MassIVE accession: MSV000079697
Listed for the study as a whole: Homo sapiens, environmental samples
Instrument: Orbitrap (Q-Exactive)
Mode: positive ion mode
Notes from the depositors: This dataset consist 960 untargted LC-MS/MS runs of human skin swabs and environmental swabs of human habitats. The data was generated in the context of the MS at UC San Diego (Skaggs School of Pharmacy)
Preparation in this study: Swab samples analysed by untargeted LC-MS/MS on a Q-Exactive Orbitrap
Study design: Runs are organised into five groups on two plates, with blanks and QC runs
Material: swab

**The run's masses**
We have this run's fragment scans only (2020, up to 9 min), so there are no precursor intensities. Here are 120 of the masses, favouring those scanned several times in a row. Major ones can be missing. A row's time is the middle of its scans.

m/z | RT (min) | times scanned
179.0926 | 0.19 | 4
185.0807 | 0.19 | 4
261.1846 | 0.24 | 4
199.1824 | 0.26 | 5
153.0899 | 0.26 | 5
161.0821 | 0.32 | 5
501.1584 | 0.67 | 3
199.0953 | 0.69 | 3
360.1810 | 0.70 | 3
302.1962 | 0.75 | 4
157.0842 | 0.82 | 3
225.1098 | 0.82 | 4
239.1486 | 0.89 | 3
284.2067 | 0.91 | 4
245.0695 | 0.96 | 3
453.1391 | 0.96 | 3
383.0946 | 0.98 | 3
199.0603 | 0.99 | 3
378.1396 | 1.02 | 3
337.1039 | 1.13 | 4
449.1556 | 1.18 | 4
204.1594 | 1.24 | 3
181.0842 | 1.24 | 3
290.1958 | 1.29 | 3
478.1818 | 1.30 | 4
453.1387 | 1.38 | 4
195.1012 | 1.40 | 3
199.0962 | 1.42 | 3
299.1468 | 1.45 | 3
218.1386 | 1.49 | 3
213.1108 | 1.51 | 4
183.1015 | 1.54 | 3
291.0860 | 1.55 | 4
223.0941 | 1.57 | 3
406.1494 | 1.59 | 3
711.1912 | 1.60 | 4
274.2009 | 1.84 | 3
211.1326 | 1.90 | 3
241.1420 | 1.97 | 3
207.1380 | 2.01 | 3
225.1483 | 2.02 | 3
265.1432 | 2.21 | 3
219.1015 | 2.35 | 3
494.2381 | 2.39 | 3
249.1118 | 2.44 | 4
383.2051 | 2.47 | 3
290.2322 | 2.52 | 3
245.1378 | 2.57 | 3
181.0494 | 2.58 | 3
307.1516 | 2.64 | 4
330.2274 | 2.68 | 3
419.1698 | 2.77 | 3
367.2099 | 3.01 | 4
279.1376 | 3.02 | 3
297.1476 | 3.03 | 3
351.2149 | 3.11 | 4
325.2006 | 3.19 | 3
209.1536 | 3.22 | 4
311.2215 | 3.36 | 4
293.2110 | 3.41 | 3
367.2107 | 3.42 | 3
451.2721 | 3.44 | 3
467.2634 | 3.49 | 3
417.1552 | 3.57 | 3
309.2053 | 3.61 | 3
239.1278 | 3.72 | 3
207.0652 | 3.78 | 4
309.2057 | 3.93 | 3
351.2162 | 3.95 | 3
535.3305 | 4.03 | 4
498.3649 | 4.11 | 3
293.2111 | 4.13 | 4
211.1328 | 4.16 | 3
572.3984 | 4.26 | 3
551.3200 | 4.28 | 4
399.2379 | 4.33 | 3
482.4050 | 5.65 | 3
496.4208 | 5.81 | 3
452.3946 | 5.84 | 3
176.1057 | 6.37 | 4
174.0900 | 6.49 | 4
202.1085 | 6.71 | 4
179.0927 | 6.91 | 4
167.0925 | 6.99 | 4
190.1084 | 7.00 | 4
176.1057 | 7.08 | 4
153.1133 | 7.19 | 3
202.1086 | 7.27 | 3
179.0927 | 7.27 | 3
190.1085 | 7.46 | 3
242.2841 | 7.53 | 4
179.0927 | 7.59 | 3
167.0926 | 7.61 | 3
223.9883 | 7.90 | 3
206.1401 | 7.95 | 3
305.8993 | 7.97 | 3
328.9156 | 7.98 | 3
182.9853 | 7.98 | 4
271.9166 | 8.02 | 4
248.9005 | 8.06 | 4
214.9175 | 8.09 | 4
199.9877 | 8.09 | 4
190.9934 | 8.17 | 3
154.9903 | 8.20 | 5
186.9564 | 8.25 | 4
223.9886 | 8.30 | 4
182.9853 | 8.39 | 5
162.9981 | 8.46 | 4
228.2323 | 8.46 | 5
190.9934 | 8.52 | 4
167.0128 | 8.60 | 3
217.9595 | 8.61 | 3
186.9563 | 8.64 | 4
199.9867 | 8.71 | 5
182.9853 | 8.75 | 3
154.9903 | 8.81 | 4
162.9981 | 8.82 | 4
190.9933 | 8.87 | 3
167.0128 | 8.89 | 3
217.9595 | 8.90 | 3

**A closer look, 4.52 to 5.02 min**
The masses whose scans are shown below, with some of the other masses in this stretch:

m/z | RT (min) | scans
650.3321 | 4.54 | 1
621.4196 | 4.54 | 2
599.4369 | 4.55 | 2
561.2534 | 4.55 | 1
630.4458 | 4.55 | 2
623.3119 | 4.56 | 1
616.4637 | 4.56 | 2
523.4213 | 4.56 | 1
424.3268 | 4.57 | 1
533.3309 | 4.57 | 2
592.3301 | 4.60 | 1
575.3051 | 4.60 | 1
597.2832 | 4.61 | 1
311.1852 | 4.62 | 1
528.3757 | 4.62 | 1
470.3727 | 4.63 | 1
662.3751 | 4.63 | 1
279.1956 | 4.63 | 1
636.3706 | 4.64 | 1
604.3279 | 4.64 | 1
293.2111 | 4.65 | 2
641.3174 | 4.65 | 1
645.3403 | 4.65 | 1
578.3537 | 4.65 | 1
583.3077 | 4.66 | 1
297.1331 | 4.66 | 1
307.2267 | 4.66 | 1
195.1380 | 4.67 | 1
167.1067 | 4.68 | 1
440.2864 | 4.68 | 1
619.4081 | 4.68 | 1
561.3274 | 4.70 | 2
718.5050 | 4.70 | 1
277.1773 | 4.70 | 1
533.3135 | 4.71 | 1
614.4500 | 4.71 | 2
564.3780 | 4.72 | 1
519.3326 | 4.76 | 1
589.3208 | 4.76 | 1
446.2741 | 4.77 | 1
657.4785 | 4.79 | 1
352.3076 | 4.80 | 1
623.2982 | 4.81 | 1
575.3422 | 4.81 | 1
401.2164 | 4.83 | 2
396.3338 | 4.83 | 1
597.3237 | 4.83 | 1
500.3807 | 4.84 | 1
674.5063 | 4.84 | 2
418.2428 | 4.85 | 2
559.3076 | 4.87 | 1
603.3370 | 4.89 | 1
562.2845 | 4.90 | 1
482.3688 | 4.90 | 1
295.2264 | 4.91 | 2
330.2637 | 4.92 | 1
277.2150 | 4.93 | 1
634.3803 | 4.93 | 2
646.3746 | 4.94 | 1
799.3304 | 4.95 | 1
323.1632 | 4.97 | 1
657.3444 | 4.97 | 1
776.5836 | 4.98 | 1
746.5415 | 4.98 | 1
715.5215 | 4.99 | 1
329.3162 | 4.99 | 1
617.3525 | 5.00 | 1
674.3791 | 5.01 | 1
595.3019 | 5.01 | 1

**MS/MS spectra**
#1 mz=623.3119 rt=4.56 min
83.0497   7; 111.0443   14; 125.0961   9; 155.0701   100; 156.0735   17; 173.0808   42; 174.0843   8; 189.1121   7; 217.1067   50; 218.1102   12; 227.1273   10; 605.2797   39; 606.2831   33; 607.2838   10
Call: Small ions: 111.0443 C6H7O2+, 83.0497 C5H7O+. No confident formula. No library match.

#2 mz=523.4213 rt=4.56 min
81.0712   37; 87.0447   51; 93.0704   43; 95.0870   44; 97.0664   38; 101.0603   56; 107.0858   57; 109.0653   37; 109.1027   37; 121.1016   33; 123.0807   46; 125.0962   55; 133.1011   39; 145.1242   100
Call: Small ions: 133.1011 C10H13+, 121.1016 C9H13+, 109.0653 C7H9O+, 107.0858 C8H11+, 101.0603 C5H9O2+, 93.0704 C7H9+, 87.0447 C4H7O2+. No confident formula. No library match.

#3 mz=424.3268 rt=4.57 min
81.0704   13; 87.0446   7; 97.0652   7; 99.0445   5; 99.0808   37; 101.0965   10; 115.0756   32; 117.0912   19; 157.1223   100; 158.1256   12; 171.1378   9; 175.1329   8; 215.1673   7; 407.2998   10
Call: [M+NH4]+ of C21H42O7; a weak lead is C=CCOCC(C)OCC(C)OCC(C)OCC(C)OCC(C)OCC(C)O or something close to it. (p = 0.50). Class: Organooxygen compounds.
Chance of each structure for C21H42O7 [M+NH4]+: C=CCOCC(C)OCC(C)OCC(C)OCC(C)OCC(C)OCC(C)O 0.41 | none of these 0.59
Peak formulas, by exact mass: m/z 81.0704 C6H9+ | m/z 87.0446 C4H7O2+ | m/z 97.0652 C6H9O+ | m/z 99.0445 C5H7O2+ | m/z 99.0808 C6H11O+ | m/z 101.0965 C6H13O+ | m/z 115.0756 C6H11O2+ | m/z 117.0912 C6H13O2+ | m/z 157.1223 C9H17O2+ | m/z 171.1378 C10H19O2+ | m/z 175.1329 C9H19O3+ | m/z 407.2998 C21H43O7+ loss of NH3

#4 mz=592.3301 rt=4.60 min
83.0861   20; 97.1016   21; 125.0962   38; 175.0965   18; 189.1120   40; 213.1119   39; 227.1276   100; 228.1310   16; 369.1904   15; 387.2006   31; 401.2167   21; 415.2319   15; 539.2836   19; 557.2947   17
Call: Best ion formula, uncertain: C28H50NO12+.
Peak formulas, by exact mass: m/z 83.0861 C6H11+ | m/z 97.1016 C7H13+ | m/z 175.0965 C8H15O4+ | m/z 189.1120 C9H17O4+ | m/z 213.1119 C11H17O4+ | m/z 227.1276 C12H19O4+ | m/z 369.1904 C19H29O7+ | m/z 387.2006 C19H31O8+ | m/z 401.2167 C20H33O8+ | m/z 415.2319 C21H35O8+ | m/z 539.2836 C28H43O10+ loss of 2 H2O + NH3 | m/z 557.2947 C28H45O11+ loss of H2O + NH3

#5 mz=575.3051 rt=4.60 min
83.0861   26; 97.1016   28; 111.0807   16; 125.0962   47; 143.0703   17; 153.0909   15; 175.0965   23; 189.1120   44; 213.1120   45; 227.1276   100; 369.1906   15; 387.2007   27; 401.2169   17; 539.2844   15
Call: Best ion formula, uncertain: C28H47O12+.
Peak formulas, by exact mass: m/z 83.0861 C6H11+ | m/z 97.1016 C7H13+ | m/z 111.0807 C7H11O+ | m/z 143.0703 C7H11O3+ | m/z 153.0909 C9H13O2+ | m/z 175.0965 C8H15O4+ | m/z 189.1120 C9H17O4+ | m/z 213.1120 C11H17O4+ | m/z 227.1276 C12H19O4+ | m/z 369.1906 C19H29O7+ | m/z 387.2007 C19H31O8+ | m/z 401.2169 C20H33O8+ | m/z 539.2844 C28H43O10+ loss of 2 H2O

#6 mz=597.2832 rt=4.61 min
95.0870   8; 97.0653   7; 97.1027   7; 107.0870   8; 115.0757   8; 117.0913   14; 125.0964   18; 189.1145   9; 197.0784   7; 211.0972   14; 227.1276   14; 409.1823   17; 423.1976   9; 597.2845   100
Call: Small ions: 117.0913 C6H13O2+, 115.0757 C6H11O2+, 97.0653 C6H9O+. No confident formula. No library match.

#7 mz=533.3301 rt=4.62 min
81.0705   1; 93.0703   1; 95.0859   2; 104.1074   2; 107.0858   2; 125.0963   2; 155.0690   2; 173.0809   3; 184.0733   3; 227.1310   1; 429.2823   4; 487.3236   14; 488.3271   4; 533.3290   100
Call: Best ion formula, uncertain: C27H49O10+. This scan alone may not settle the call.

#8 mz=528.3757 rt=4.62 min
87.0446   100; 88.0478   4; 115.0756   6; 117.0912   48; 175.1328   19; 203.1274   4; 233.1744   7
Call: Best ion formula, uncertain: C25H54NO10+. This scan alone may not settle the call. (p = 0.71).
Peak formulas, by exact mass: m/z 87.0446 C4H7O2+ | m/z 115.0756 C6H11O2+ | m/z 117.0912 C6H13O2+ | m/z 175.1328 C9H19O3+ | m/z 203.1274 C10H19O4+ | m/z 233.1744 C12H25O4+

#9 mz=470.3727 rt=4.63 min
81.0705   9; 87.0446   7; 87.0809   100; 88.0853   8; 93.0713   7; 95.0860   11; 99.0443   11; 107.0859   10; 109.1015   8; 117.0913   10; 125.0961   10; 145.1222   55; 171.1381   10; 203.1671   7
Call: Ranked ion formulas (unconfirmed): C29H48N3O2+, score 0.60. Top candidate: [M+H]+ of C29H47N3O2. If C29H48N3O2+: fragment formulas: 171.1381 C10H19O2+, 145.1222 C8H17O2+, 117.0913 C6H13O2+, 109.1015 C8H13+, 107.0859 C8H11+, 99.0443 C5H7O2+, 95.0860 C7H11+, 87.0809 C5H11O+, 87.0446 C4H7O2+, 81.0705 C6H9+. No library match.

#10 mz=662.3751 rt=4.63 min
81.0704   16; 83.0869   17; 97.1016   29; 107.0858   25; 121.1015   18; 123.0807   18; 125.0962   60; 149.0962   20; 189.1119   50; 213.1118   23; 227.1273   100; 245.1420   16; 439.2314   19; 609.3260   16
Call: Best ion formula, uncertain: C32H56NO13+. This scan alone may not settle the call. (p = 0.73).
Peak formulas, by exact mass: m/z 81.0704 C6H9+ | m/z 97.1016 C7H13+ | m/z 107.0858 C8H11+ | m/z 121.1015 C9H13+ | m/z 149.0962 C10H13O+ | m/z 189.1119 C9H17O4+ | m/z 213.1118 C11H17O4+ | m/z 227.1273 C12H19O4+ | m/z 245.1420 C15H19NO2+• | m/z 439.2314 C23H35O8+ | m/z 609.3260 C32H49O11+ loss of 2 H2O + NH3

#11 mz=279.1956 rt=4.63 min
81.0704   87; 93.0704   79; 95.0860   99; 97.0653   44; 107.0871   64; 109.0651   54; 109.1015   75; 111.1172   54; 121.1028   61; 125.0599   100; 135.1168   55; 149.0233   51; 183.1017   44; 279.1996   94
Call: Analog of 1-methyl-4-(6-methylhept-5-en-2-yl)-2,3-dioxabicyclo[2.2.2]oct-5-ene (CC(C)=CCCC(C)C12C=CC(C)(CC1)OO2); mass difference +42.0106, +C2H2O. Formula C17H26O3, [M+H]+. The scaffold is a hypothesis.
Peak formulas, by exact mass: m/z 81.0704 C6H9+ | m/z 93.0704 C7H9+ | m/z 95.0860 C7H11+ | m/z 97.0653 C6H9O+ | m/z 109.0651 C7H9O+ | m/z 109.1015 C8H13+ | m/z 135.1168 C10H15+

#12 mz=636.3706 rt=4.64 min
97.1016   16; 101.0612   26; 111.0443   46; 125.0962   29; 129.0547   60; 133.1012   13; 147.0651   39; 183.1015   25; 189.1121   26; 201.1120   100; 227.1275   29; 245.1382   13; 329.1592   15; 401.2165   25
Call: Small ions: 133.1012 C10H13+, 129.0547 C6H9O3+, 111.0443 C6H7O2+, 97.1016 C7H13+. Ranked ion formulas (unconfirmed): C29H54N3O12+, score 0.16; C32H55NNaO10+, score 0.09. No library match.

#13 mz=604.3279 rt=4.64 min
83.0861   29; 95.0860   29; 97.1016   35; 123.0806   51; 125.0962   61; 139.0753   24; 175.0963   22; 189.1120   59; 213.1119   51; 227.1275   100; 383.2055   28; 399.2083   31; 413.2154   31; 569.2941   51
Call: Small ions: 97.1016 C7H13+, 95.0860 C7H11+, 83.0861 C6H11+. No confident formula. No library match.

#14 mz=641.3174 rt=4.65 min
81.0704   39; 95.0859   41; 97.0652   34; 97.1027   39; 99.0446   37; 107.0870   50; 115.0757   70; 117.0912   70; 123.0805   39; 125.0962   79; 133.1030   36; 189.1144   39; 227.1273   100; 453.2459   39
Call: Ion C30H50NaO13+, likely [M+Na]+ of C30H50O13; structure open. This ion alone may not settle the call. (p = 0.73).
Peak formulas, by exact mass: m/z 81.0704 C6H9+ | m/z 95.0859 C7H11+ | m/z 97.0652 C6H9O+ | m/z 99.0446 C5H7O2+ | m/z 115.0757 C6H11O2+ | m/z 117.0912 C6H13O2+ | m/z 227.1273 C12H19O4+ | m/z 453.2459 C22H38NaO8+

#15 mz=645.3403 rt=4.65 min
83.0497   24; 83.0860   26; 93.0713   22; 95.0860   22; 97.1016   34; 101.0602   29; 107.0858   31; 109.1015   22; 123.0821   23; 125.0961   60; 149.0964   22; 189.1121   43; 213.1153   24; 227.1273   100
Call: Small ions: 149.0964 C10H13O+, 109.1015 C8H13+, 107.0858 C8H11+, 101.0602 C5H9O2+, 97.1016 C7H13+, 95.0860 C7H11+, 83.0860 C6H11+, 83.0497 C5H7O+. No confident formula. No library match.

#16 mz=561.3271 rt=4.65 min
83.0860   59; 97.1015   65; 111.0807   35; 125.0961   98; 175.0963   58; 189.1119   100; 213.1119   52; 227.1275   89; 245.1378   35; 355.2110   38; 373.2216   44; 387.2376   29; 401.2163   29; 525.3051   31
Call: Best ion formula, uncertain: C28H49O11+.
Peak formulas, by exact mass: m/z 83.0860 C6H11+ | m/z 97.1015 C7H13+ | m/z 111.0807 C7H11O+ | m/z 175.0963 C8H15O4+ | m/z 189.1119 C9H17O4+ | m/z 213.1119 C11H17O4+ | m/z 227.1275 C12H19O4+ | m/z 245.1378 C12H21O5+ | m/z 355.2110 C19H31O6+ | m/z 373.2216 C19H33O7+ | m/z 387.2376 C20H35O7+ | m/z 401.2163 C20H33O8+ | m/z 525.3051 C28H45O9+ loss of 2 H2O

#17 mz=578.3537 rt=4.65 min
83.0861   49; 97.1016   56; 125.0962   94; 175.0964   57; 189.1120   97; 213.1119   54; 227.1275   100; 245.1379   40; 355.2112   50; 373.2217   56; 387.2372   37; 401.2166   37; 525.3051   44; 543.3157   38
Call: Best ion formula, uncertain: C28H52NO11+.
Peak formulas, by exact mass: m/z 83.0861 C6H11+ | m/z 97.1016 C7H13+ | m/z 175.0964 C8H15O4+ | m/z 189.1120 C9H17O4+ | m/z 213.1119 C11H17O4+ | m/z 227.1275 C12H19O4+ | m/z 245.1379 C12H21O5+ | m/z 355.2112 C19H31O6+ | m/z 373.2217 C19H33O7+ | m/z 387.2372 C20H35O7+ | m/z 401.2166 C20H33O8+ | m/z 525.3051 C28H45O9+ loss of 2 H2O + NH3 | m/z 543.3157 C28H47O10+ loss of H2O + NH3

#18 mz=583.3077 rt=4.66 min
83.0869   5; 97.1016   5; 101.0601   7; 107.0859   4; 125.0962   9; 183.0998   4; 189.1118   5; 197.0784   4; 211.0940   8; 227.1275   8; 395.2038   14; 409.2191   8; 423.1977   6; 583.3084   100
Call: Best ion formula, uncertain: C28H48NaO11+. (p = 0.57).
Peak formulas, by exact mass: m/z 97.1016 C7H13+ | m/z 101.0601 C5H9O2+ | m/z 107.0859 C8H11+ | m/z 183.0998 C8H16NaO3+ | m/z 189.1118 C9H17O4+ | m/z 197.0784 C8H14NaO4+ | m/z 211.0940 C9H16NaO4+ | m/z 227.1275 C12H19O4+ | m/z 395.2038 C19H32NaO7+ | m/z 409.2191 C20H34NaO7+ | m/z 423.1977 C20H32NaO8+ | m/z 583.3084 C28H48NaO11+ precursor

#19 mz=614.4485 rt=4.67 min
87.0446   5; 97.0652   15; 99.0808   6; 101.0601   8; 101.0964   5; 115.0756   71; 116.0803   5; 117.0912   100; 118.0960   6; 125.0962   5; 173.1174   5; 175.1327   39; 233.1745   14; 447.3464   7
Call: Ion C30H64NO11+, likely [M+NH4]+ of C30H60O11; structure open. (p = 0.93). Class: Organooxygen compounds.
Chance of each structure for C30H60O11 [M+NH4]+: CC(O)COC(C)COC(C)COC(C)COC(C)COC(C)COC(C)COC(C)COC(C)COCC1CO1 (in silico) 0.14 | CC(CO)OCC(C)OCC(C)OCC(C)OCC(C)OCC(C)OCC(C)OCC(C)OCC(C)OCC1CO1 (in silico) 0.03 | none of these 0.83
Peak formulas, by exact mass: m/z 87.0446 C4H7O2+ | m/z 97.0652 C6H9O+ | m/z 99.0808 C6H11O+ | m/z 101.0601 C5H9O2+ | m/z 101.0964 C6H13O+ | m/z 115.0756 C6H11O2+ | m/z 117.0912 C6H13O2+ | m/z 173.1174 C9H17O3+ | m/z 175.1327 C9H19O3+ | m/z 233.1745 C12H25O4+

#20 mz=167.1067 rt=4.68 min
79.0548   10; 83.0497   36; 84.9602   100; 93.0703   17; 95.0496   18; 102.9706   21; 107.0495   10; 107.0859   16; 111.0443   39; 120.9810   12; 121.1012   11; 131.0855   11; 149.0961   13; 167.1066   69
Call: Ion C10H15O2+, likely [M+H]+ of C10H14O2; structure open. (p = 0.85).
Chance of each structure for C10H14O2 [M+H]+: 6-Pentyl-2H-pyran-2-one, CCCCCc1cccc(=O)o1 0.12 | none of these 0.88
Peak formulas, by exact mass: m/z 79.0548 C6H7+ loss of C4H8O2 | m/z 83.0497 C5H7O+ loss of C5H8O | m/z 93.0703 C7H9+ loss of C3H6O2 | m/z 95.0496 C6H7O+ loss of C4H8O | m/z 107.0495 C7H7O+ loss of C3H8O | m/z 107.0859 C8H11+ loss of C2H4O2 | m/z 111.0443 C6H7O2+ loss of C4H8 | m/z 121.1012 C9H13+ loss of CH2O2 | m/z 131.0855 C10H11+ loss of 2 H2O | m/z 149.0961 C10H13O+ loss of H2O | m/z 167.1066 C10H15O2+ precursor

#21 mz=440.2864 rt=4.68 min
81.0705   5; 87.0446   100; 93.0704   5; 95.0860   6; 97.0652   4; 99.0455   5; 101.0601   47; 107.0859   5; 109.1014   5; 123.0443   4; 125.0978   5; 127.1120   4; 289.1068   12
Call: Small ions: 109.1014 C8H13+, 101.0601 C5H9O2+, 95.0860 C7H11+, 93.0704 C7H9+, 87.0446 C4H7O2+. Ranked ion formulas (unconfirmed): C20H42NO9+, score 0.27. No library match.

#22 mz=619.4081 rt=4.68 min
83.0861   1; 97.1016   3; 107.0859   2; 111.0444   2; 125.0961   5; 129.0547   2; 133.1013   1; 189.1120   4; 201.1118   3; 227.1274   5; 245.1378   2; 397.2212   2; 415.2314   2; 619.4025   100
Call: Small ions: 133.1013 C10H13+, 129.0547 C6H9O3+, 111.0444 C6H7O2+, 107.0859 C8H11+, 97.1016 C7H13+, 83.0861 C6H11+. No confident formula. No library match.

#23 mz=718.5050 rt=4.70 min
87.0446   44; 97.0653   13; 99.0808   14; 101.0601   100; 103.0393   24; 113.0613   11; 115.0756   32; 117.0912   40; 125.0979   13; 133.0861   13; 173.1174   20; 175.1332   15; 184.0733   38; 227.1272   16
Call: Small ions: 173.1174 C9H17O3+, 133.0861 C6H13O3+, 117.0912 C6H13O2+, 115.0756 C6H11O2+, 103.0393 C4H7O3+, 101.0601 C5H9O2+, 99.0808 C6H11O+, 97.0653 C6H9O+, 87.0446 C4H7O2+. Ranked ion formulas (unconfirmed): C45H68NO6+, score 0.22. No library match.

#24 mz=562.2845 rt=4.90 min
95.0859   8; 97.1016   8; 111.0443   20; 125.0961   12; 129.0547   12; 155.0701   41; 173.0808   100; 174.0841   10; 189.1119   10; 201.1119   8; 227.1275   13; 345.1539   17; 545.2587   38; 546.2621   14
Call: Ion C26H44NO12+, likely [M+NH4]+ of C26H40O12; structure open. (p = 0.77).
Peak formulas, by exact mass: m/z 95.0859 C7H11+ | m/z 97.1016 C7H13+ | m/z 111.0443 C6H7O2+ | m/z 129.0547 C6H9O3+ | m/z 155.0701 C8H11O3+ | m/z 173.0808 C8H13O4+ | m/z 189.1119 C9H17O4+ | m/z 201.1119 C10H17O4+ | m/z 227.1275 C12H19O4+ | m/z 345.1539 C16H25O8+ | m/z 545.2587 C26H41O12+ loss of NH3

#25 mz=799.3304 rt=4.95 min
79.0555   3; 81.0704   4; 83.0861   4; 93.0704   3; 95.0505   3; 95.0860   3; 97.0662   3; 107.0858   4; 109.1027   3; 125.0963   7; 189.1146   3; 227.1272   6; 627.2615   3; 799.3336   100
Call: Small ions: 107.0858 C8H11+, 95.0860 C7H11+, 93.0704 C7H9+, 83.0861 C6H11+, 81.0704 C6H9+. No confident formula. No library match.

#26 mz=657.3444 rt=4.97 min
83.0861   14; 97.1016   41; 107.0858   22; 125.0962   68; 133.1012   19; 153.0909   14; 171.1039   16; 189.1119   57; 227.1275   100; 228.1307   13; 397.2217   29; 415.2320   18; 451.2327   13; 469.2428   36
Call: Ion C33H53O13+, likely [M+H]+ of C33H52O13; structure open. (p = 0.91). Class: Carboxylic acids and derivatives.
Peak formulas, by exact mass: m/z 83.0861 C6H11+ | m/z 97.1016 C7H13+ | m/z 107.0858 C8H11+ | m/z 133.1012 C10H13+ | m/z 153.0909 C9H13O2+ | m/z 189.1119 C9H17O4+ | m/z 227.1275 C12H19O4+ | m/z 397.2217 C21H33O7+ | m/z 415.2320 C21H35O8+ | m/z 451.2327 C24H35O8+ | m/z 469.2428 C24H37O9+

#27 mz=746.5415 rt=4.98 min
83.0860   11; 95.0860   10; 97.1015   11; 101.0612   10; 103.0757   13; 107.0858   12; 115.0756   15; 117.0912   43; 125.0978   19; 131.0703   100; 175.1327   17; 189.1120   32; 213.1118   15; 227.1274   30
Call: Ranked ion formulas (unconfirmed): C40H76NO11+, score 0.60. If C40H76NO11+: fragments: 227.1274 C12H19O4+, 213.1118 C11H17O4+, 189.1120 C9H17O4+, 175.1327 C9H19O3+, 131.0703 C6H11O3+, 117.0912 C6H13O2+, 115.0756 C6H11O2+, 107.0858 C8H11+, 103.0757 C5H11O2+, 97.1015 C7H13+, 95.0860 C7H11+, 83.0860 C6H11+. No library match.

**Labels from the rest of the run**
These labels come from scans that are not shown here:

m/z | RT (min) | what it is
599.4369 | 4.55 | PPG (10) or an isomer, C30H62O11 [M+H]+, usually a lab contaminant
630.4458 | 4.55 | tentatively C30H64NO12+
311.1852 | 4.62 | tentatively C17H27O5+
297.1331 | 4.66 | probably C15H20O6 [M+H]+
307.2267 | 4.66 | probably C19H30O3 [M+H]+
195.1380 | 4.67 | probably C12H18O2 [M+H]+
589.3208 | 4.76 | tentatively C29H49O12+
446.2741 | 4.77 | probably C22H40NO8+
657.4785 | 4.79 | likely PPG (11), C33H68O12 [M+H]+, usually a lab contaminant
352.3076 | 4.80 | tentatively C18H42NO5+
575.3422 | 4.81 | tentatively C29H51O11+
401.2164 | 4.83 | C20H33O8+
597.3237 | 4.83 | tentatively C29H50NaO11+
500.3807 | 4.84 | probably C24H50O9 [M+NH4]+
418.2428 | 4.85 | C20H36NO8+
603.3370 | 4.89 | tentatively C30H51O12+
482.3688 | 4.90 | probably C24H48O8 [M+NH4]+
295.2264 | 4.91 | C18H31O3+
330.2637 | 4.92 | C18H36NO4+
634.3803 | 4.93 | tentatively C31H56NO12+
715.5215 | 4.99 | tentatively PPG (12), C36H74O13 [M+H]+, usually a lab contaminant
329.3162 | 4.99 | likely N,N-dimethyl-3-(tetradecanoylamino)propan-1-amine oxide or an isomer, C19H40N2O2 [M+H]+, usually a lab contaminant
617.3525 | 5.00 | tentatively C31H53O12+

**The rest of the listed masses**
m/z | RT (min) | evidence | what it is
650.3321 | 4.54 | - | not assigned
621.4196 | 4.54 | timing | probably [M+Na]+ of the molecule that gives 599.4369 (PPG (10) or an isomer), usually a lab contaminant
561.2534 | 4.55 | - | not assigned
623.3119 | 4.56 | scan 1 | not assigned
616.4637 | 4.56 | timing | probably [M+NH4]+ of the molecule that gives 599.4369 (PPG (10) or an isomer), usually a lab contaminant
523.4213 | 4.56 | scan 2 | not assigned
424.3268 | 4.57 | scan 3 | tentatively C=CCOCC(C)OCC(C)OCC(C)OCC(C)OCC(C)OCC(C)O or an isomer, C21H42O7 [M+NH4]+, usually a lab contaminant
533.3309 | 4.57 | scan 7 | tentatively C27H49O10+
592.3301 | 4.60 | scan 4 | tentatively C28H50NO12+
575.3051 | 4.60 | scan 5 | tentatively C28H47O12+
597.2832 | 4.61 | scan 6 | not assigned
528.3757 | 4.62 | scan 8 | tentatively C25H54NO10+
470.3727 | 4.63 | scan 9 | not assigned
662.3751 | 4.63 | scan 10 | tentatively C32H56NO13+
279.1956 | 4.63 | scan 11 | probably C17H26O3 [M+H]+
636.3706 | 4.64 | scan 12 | not assigned
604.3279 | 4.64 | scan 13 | not assigned
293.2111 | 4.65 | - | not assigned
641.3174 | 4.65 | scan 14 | probably C30H50O13 [M+Na]+
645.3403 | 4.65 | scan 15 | not assigned
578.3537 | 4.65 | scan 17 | tentatively C28H52NO11+
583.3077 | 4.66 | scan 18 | tentatively C28H48NaO11+
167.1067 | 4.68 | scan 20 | probably C10H14O2 [M+H]+
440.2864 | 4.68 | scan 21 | not assigned
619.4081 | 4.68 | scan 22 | not assigned
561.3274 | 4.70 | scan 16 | tentatively C28H49O11+
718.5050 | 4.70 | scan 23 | not assigned
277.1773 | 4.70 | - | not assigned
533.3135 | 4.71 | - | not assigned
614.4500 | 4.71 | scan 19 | probably C30H60O11 [M+NH4]+
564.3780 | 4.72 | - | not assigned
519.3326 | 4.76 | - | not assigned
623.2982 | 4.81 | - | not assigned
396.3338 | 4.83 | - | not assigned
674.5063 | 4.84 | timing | probably [M+NH4]+ of the molecule that gives 657.4785 (likely PPG (11)), usually a lab contaminant
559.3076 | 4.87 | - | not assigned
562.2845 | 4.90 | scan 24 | probably C26H40O12 [M+NH4]+
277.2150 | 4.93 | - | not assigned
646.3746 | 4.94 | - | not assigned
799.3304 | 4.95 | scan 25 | not assigned
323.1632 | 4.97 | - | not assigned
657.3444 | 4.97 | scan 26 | probably C33H52O13 [M+H]+
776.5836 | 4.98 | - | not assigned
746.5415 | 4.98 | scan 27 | not assigned
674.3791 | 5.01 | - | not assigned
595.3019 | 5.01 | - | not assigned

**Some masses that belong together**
- At 4.55 min, 3 masses probably come from one molecule, PPG (10) or an isomer (C30H62O11), usually a lab contaminant: 599.4369 [M+H]+, 621.4196 [M+Na]+ and 616.4637 [M+NH4]+.
- At 4.79 min, 2 masses probably come from one molecule, likely PPG (11) (C33H68O12), usually a lab contaminant: 657.4785 [M+H]+ and 674.5063 [M+NH4]+.